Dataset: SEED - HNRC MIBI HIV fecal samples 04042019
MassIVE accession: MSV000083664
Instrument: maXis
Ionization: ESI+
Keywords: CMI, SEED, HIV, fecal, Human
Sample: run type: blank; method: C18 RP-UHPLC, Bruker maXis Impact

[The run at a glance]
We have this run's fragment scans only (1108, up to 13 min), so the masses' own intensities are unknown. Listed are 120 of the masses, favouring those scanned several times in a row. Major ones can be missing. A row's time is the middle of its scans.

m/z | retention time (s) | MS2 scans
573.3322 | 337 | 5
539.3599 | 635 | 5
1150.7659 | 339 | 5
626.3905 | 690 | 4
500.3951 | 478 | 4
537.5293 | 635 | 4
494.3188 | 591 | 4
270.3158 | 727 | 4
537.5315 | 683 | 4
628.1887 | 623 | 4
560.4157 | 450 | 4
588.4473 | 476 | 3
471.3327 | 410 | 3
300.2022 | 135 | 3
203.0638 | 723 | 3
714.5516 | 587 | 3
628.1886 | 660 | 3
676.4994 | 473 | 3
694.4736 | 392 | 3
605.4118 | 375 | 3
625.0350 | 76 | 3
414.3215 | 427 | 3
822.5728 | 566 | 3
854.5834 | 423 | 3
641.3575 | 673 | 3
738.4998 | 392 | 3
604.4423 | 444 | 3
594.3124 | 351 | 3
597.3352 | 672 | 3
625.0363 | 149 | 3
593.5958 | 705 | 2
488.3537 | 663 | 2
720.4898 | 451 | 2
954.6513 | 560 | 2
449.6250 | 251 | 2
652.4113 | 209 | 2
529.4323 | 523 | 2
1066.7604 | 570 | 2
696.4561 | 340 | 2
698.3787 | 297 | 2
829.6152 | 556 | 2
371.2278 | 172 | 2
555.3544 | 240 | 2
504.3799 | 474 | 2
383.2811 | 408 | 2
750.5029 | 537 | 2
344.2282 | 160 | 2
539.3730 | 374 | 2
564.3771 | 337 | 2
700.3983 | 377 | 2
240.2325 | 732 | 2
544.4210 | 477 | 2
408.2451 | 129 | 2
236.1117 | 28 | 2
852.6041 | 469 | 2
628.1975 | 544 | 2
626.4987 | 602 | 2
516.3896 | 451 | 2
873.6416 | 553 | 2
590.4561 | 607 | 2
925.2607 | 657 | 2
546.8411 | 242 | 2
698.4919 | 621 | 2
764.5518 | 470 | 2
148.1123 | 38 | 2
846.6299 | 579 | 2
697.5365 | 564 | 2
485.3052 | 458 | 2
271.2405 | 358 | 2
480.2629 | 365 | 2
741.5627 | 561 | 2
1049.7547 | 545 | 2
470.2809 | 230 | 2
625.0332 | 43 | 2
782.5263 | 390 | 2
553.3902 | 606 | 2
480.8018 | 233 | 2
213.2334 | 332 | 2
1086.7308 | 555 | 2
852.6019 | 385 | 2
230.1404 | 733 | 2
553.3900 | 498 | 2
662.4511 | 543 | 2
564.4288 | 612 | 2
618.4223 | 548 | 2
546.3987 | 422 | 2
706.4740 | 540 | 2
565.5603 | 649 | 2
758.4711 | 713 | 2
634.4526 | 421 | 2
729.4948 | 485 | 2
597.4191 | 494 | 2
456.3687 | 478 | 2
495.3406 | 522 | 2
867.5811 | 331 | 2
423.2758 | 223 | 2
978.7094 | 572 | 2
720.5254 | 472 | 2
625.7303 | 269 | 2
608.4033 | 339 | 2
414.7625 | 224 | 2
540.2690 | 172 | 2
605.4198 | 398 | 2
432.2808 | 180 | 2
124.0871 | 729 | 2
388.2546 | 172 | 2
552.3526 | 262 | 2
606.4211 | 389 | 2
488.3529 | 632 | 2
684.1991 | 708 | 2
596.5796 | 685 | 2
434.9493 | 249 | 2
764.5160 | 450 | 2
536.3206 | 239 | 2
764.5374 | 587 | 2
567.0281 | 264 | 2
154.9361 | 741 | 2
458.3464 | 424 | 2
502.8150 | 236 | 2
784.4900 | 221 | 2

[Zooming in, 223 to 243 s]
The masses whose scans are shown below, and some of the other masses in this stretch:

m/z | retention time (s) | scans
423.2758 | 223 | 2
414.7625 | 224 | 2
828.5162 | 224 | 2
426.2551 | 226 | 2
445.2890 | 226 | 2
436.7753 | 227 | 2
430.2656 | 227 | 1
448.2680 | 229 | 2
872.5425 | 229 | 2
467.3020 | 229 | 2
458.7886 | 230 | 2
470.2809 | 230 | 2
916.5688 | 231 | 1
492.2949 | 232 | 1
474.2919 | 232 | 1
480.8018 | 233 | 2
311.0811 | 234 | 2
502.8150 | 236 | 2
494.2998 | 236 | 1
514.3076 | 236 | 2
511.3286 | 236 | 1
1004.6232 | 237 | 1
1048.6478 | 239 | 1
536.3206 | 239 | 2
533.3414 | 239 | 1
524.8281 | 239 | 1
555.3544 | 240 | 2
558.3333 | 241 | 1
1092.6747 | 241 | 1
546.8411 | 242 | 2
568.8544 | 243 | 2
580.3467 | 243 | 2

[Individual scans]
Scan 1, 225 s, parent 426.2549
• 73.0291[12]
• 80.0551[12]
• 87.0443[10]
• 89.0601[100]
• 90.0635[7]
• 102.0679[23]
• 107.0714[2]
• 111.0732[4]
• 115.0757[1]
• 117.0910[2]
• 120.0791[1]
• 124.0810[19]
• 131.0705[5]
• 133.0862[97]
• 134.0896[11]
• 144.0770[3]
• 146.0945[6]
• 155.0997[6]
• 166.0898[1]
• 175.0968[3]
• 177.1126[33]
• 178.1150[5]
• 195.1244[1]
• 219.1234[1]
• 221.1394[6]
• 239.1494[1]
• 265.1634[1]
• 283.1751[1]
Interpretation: Small ions: 89.0601 C4H9O2+, 87.0443 C4H7O2+, 73.0291 C3H5O2+. Commonly read as 89.0601 (polyethylene glycol unit), though other structures fit.

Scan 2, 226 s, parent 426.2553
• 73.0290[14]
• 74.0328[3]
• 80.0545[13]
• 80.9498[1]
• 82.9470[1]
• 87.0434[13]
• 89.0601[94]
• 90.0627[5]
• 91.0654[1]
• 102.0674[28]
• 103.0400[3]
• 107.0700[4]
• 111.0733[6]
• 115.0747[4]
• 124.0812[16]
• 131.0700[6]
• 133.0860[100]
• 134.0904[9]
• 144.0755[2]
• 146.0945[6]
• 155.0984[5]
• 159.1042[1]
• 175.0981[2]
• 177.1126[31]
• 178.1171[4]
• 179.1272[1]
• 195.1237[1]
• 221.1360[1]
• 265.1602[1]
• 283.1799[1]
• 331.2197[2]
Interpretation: Small ions: 89.0601 C4H9O2+, 87.0434 C4H7O2+, 73.0290 C3H5O2+. Commonly read as 89.0601 (polyethylene glycol unit), though other structures fit.

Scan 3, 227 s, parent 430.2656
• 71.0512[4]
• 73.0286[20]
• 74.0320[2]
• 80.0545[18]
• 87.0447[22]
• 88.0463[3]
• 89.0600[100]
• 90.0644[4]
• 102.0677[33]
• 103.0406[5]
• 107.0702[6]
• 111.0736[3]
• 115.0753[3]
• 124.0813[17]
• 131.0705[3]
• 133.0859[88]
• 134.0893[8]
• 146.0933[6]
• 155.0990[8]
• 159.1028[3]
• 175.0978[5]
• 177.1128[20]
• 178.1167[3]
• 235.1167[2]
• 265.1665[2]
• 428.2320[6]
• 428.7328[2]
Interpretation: C18H40NO10+; most likely C18H36O10 as [M+NH4]+. No structure assigned.
Chance of each structure for C18H36O10 [M+NH4]+:
0.13 COC(=O)CCOCCOCCOCCOCCOCCOCCOCCO
0.05 O=CCOCCOCCOCCOCCOCCOCCOCCOCCO (in silico)
0.82 not listed
Assigned peaks:
107.0702: C4H11O3+
103.0406: C4H7O3+
89.0600: C4H9O2+
87.0447: C4H7O2+
73.0286: C3H5O2+

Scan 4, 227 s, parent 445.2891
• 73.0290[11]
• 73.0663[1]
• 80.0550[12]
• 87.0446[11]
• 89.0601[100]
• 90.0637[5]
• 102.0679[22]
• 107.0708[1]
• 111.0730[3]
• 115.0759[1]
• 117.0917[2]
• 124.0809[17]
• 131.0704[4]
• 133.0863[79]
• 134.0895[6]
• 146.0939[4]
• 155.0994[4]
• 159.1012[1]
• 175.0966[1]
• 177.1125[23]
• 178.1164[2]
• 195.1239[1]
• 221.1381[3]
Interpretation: Small ions: 89.0601 C4H9O2+, 87.0446 C4H7O2+, 73.0290 C3H5O2+. Commonly read as 89.0601 (polyethylene glycol unit), though other structures fit.

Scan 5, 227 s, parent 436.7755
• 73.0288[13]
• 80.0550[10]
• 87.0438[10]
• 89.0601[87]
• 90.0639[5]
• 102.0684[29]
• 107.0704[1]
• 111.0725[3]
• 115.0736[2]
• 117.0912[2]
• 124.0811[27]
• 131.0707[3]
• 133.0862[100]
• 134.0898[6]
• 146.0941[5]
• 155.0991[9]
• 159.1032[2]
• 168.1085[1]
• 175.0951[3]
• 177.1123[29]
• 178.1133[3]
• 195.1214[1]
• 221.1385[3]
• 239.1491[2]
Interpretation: Small ions: 89.0601 C4H9O2+, 87.0438 C4H7O2+, 73.0288 C3H5O2+. Commonly read as 89.0601 (polyethylene glycol unit), though other structures fit.

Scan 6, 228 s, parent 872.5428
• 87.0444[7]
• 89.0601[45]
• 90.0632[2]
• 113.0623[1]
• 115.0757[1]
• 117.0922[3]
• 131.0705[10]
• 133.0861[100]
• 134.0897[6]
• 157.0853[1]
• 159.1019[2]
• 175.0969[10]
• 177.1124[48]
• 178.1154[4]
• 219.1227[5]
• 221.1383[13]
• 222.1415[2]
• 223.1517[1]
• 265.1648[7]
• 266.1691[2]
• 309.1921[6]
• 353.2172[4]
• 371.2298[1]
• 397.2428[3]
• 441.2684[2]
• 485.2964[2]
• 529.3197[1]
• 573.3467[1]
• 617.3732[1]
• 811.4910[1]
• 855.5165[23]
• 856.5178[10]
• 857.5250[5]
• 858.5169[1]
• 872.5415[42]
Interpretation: [M+NH4]+ of C38H78O20; best candidate, uncertain: OCCOCCOCCOCCOCCOCCOCCOCCOCCOCCOCCOCCOCCOCCOCCOCCOCCOCCOCCO. Likely class: Organooxygen compounds.
Chance of each structure for C38H78O20 [M+NH4]+:
0.70 OCCOCCOCCOCCOCCOCCOCCOCCOCCOCCOCCOCCOCCOCCOCCOCCOCCOCCOCCO
0.30 not listed
Assigned peaks:
872.5415: C38H82NO20+ precursor
855.5165: C38H79O20+ loss of NH3
309.1921: C14H29O7+
265.1648: C12H25O6+
219.1227: C10H19O5+
89.0601: C4H9O2+
87.0444: C4H7O2+

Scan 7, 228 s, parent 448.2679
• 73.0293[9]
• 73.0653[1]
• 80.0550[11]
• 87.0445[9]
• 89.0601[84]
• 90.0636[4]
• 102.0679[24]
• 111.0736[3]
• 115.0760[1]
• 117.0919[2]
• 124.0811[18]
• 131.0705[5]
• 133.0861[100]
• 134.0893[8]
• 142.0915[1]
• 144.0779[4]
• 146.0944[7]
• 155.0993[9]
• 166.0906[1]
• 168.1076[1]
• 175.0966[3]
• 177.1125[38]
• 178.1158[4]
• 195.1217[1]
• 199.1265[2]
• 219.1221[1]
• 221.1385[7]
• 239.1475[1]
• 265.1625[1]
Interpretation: Small ions: 89.0601 C4H9O2+, 87.0445 C4H7O2+, 73.0293 C3H5O2+. Commonly read as 89.0601 (polyethylene glycol unit), though other structures fit.

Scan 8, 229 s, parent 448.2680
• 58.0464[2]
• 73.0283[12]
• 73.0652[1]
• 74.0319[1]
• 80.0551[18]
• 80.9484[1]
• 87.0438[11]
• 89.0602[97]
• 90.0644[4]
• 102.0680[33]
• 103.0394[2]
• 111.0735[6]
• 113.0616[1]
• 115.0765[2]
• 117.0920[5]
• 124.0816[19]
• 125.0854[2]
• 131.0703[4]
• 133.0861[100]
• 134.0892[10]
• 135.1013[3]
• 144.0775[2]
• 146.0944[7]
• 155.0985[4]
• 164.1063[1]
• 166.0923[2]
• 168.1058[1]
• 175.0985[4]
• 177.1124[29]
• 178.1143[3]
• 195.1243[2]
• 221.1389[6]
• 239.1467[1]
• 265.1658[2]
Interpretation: Small ions: 89.0602 C4H9O2+, 87.0438 C4H7O2+, 73.0283 C3H5O2+. Commonly read as 89.0602 (polyethylene glycol unit), though other structures fit.

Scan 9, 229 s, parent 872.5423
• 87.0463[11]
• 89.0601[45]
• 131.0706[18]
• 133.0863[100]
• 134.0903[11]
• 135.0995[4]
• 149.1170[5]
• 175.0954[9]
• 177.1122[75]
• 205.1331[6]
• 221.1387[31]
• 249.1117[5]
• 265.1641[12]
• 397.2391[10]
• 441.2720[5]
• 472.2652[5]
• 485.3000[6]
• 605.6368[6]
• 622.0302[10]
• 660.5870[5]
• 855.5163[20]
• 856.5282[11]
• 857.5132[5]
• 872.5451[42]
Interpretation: [M+NH4]+ of C38H78O20; best candidate, uncertain: OCCOCCOCCOCCOCCOCCOCCOCCOCCOCCOCCOCCOCCOCCOCCOCCOCCOCCOCCO.
Chance of each structure for C38H78O20 [M+NH4]+:
0.68 OCCOCCOCCOCCOCCOCCOCCOCCOCCOCCOCCOCCOCCOCCOCCOCCOCCOCCOCCO
0.32 not listed
Assigned peaks:
872.5451: C38H82NO20+ precursor
855.5163: C38H79O20+ loss of NH3
472.2652: C34H34NO+
441.2720: C20H41O10+
397.2391: C25H33O4+
265.1641: C12H25O6+
249.1117: C14H17O4+
149.1170: C7H17O3+
89.0601: C4H9O2+

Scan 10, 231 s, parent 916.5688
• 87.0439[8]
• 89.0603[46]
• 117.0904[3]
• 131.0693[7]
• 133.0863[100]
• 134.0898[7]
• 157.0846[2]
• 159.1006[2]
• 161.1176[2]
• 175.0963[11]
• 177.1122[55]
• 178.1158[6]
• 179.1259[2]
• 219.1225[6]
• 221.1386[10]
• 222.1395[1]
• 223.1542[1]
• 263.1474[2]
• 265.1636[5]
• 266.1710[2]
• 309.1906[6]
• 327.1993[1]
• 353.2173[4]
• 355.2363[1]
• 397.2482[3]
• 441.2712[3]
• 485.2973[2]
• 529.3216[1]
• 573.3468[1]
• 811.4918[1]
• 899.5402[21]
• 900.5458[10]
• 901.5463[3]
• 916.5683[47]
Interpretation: Ion formula probably C40H86NO21+. Likely class: Organooxygen compounds.
Chance of each structure for C40H82O21 [M+NH4]+:
0.47 OCCOCCOCCOCCOCCOCCOCCOCCOCCOCCOCCOCCOCCOCCOCCOCCOCCOCCOCCOCCO
0.53 not listed
Assigned peaks:
916.5683: C40H86NO21+ precursor
899.5402: C40H83O21+ loss of NH3
309.1906: C14H29O7+
265.1636: C12H25O6+
219.1225: C10H19O5+
89.0603: C4H9O2+
87.0439: C4H7O2+

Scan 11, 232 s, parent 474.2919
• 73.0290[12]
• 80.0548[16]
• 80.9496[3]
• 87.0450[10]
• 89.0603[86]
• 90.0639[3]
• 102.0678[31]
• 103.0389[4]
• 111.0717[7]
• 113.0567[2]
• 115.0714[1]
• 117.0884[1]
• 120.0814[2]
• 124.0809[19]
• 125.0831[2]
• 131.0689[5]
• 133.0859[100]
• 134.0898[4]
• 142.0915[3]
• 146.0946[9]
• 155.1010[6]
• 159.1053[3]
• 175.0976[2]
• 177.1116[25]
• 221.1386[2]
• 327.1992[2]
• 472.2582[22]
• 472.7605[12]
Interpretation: Ion formula probably C20H44NO11+.
Assigned peaks:
89.0603: C4H9O2+
87.0450: C4H7O2+
73.0290: C3H5O2+

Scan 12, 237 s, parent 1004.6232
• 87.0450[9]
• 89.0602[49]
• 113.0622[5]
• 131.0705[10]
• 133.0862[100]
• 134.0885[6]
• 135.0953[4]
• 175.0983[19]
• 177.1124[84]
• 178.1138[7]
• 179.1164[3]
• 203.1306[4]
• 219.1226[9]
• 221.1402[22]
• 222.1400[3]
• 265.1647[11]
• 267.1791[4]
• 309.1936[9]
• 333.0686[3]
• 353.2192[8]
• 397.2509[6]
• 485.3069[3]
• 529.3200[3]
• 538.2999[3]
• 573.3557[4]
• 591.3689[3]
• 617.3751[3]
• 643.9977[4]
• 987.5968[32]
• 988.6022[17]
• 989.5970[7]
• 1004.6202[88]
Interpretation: Neutral losses: NH3 to 987.5968. Small ions: 89.0602 C4H9O2+, 87.0450 C4H7O2+. Commonly read as 89.0602 (polyethylene glycol unit), though other structures fit.

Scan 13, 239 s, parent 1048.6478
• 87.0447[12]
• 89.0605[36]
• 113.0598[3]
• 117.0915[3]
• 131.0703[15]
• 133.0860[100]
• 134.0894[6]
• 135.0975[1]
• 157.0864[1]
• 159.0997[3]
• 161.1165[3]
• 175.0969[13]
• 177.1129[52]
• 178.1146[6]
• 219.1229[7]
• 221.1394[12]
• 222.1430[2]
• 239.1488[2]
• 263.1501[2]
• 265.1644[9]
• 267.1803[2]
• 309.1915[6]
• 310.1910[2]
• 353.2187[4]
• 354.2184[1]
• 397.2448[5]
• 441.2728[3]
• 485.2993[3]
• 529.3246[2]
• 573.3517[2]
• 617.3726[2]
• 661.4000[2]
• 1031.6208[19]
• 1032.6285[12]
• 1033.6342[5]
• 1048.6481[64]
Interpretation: [M+NH4]+ of C46H94O24; best candidate, uncertain: OCCOCCOCCOCCOCCOCCOCCOCCOCCOCCOCCOCCOCCOCCOCCOCCOCCOCCOCCOCCOCCOCCOCCO.
Chance of each structure for C46H94O24 [M+NH4]+:
0.60 OCCOCCOCCOCCOCCOCCOCCOCCOCCOCCOCCOCCOCCOCCOCCOCCOCCOCCOCCOCCOCCOCCOCCO
0.40 not listed
Assigned peaks:
1048.6481: C46H98NO24+ precursor
1031.6208: C46H95O24+ loss of NH3
397.2448: C18H37O9+
309.1915: C14H29O7+
265.1644: C12H25O6+
219.1229: C10H19O5+
89.0605: C4H9O2+
87.0447: C4H7O2+

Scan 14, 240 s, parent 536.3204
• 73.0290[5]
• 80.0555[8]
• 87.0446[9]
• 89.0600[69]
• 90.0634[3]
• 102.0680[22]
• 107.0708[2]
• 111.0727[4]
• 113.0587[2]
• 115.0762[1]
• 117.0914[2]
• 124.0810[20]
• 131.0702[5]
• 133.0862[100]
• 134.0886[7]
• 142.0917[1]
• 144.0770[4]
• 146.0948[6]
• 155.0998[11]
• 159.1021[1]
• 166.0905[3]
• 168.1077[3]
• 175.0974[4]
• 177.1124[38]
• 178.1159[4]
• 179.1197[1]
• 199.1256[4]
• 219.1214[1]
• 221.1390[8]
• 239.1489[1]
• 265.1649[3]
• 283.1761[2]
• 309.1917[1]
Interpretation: Small ions: 89.0600 C4H9O2+, 87.0446 C4H7O2+, 73.0290 C3H5O2+. Commonly read as 89.0600 (polyethylene glycol unit), though other structures fit.

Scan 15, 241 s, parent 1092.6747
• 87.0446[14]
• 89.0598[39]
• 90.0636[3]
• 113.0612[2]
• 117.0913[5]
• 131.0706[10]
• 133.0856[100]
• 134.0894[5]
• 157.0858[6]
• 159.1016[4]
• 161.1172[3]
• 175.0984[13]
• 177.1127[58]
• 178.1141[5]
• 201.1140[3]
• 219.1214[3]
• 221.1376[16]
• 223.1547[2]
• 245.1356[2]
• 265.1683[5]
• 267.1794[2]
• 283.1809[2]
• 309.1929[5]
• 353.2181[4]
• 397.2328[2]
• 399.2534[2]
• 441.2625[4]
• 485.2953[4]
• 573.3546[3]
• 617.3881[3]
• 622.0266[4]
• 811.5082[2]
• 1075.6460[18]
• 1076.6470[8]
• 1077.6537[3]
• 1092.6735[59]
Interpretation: C48H102NO25+; most likely C48H98O25 as [M+NH4]+. No structure assigned.
Chance of each structure for C48H98O25 [M+NH4]+:
0.22 OCCOCCOCCOCCOCCOCCOCCOCCOCCOCCOCCOCCOCCOCCOCCOCCOCCOCCOCCOCCOCCOCCOCCOCCO
0.78 not listed
Assigned peaks:
1092.6735: C48H102NO25+ precursor
1075.6460: C48H99O25+ loss of NH3
309.1929: C14H29O7+
159.1016: C8H15O3+
157.0858: C8H13O3+
117.0913: C6H13O2+
89.0598: C4H9O2+
87.0446: C4H7O2+

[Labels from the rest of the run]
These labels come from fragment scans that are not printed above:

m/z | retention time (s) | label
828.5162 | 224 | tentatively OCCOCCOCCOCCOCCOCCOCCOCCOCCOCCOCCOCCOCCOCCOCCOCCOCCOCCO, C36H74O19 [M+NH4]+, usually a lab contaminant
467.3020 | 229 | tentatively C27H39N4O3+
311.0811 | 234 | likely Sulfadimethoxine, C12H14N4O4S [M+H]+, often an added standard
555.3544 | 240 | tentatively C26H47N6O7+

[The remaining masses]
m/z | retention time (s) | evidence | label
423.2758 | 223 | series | probably a PEG-type polymer or detergent, in a series with steps of C2H4O
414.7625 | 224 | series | probably a PEG-type polymer or detergent, in a series with steps of C2H4O
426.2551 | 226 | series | probably a PEG-type polymer or detergent, in a series with steps of C2H4O
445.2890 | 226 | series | probably a PEG-type polymer or detergent, in a series with steps of C2H4O
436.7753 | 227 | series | probably a PEG-type polymer or detergent, in a series with steps of C2H4O
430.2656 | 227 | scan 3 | probably C18H36O10 [M+NH4]+
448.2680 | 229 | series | probably a PEG-type polymer or detergent, in a series with steps of C2H4O
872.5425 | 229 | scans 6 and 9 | tentatively OCCOCCOCCOCCOCCOCCOCCOCCOCCOCCOCCOCCOCCOCCOCCOCCOCCOCCOCCO, C38H78O20 [M+NH4]+, usually a lab contaminant
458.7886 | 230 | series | probably a PEG-type polymer or detergent, in a series with steps of C2H4O
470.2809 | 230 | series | probably a PEG-type polymer or detergent, in a series with steps of C2H4O
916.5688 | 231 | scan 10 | tentatively C40H86NO21+, in a PEG-type series, so probably a contaminant
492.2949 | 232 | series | probably a PEG-type polymer or detergent, in a series with steps of C2H4O
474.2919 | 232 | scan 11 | tentatively C20H44NO11+
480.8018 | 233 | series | probably a PEG-type polymer or detergent, in a series with steps of C2H4O
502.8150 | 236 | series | probably a PEG-type polymer or detergent, in a series with steps of C2H4O
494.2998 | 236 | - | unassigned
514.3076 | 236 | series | probably a PEG-type polymer or detergent, in a series with steps of C2H4O
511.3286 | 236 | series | probably a PEG-type polymer or detergent, in a series with steps of C2H4O
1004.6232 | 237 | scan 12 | unassigned
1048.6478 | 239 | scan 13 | tentatively OCCOCCOCCOCCOCCOCCOCCOCCOCCOCCOCCOCCOCCOCCOCCOCCOCCOCCOCCOCCOCCOCCOCCO, C46H94O24 [M+NH4]+, usually a lab contaminant
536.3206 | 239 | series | probably a PEG-type polymer or detergent, in a series with steps of C2H4O
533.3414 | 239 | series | probably a PEG-type polymer or detergent, in a series with steps of C2H4O
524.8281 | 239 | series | probably a PEG-type polymer or detergent, in a series with steps of C2H4O
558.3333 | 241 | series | probably a PEG-type polymer or detergent, in a series with steps of C2H4O
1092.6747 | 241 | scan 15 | probably C48H98O25 [M+NH4]+
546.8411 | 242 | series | probably a PEG-type polymer or detergent, in a series with steps of C2H4O
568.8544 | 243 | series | probably a PEG-type polymer or detergent, in a series with steps of C2H4O
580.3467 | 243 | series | probably a PEG-type polymer or detergent, in a series with steps of C2H4O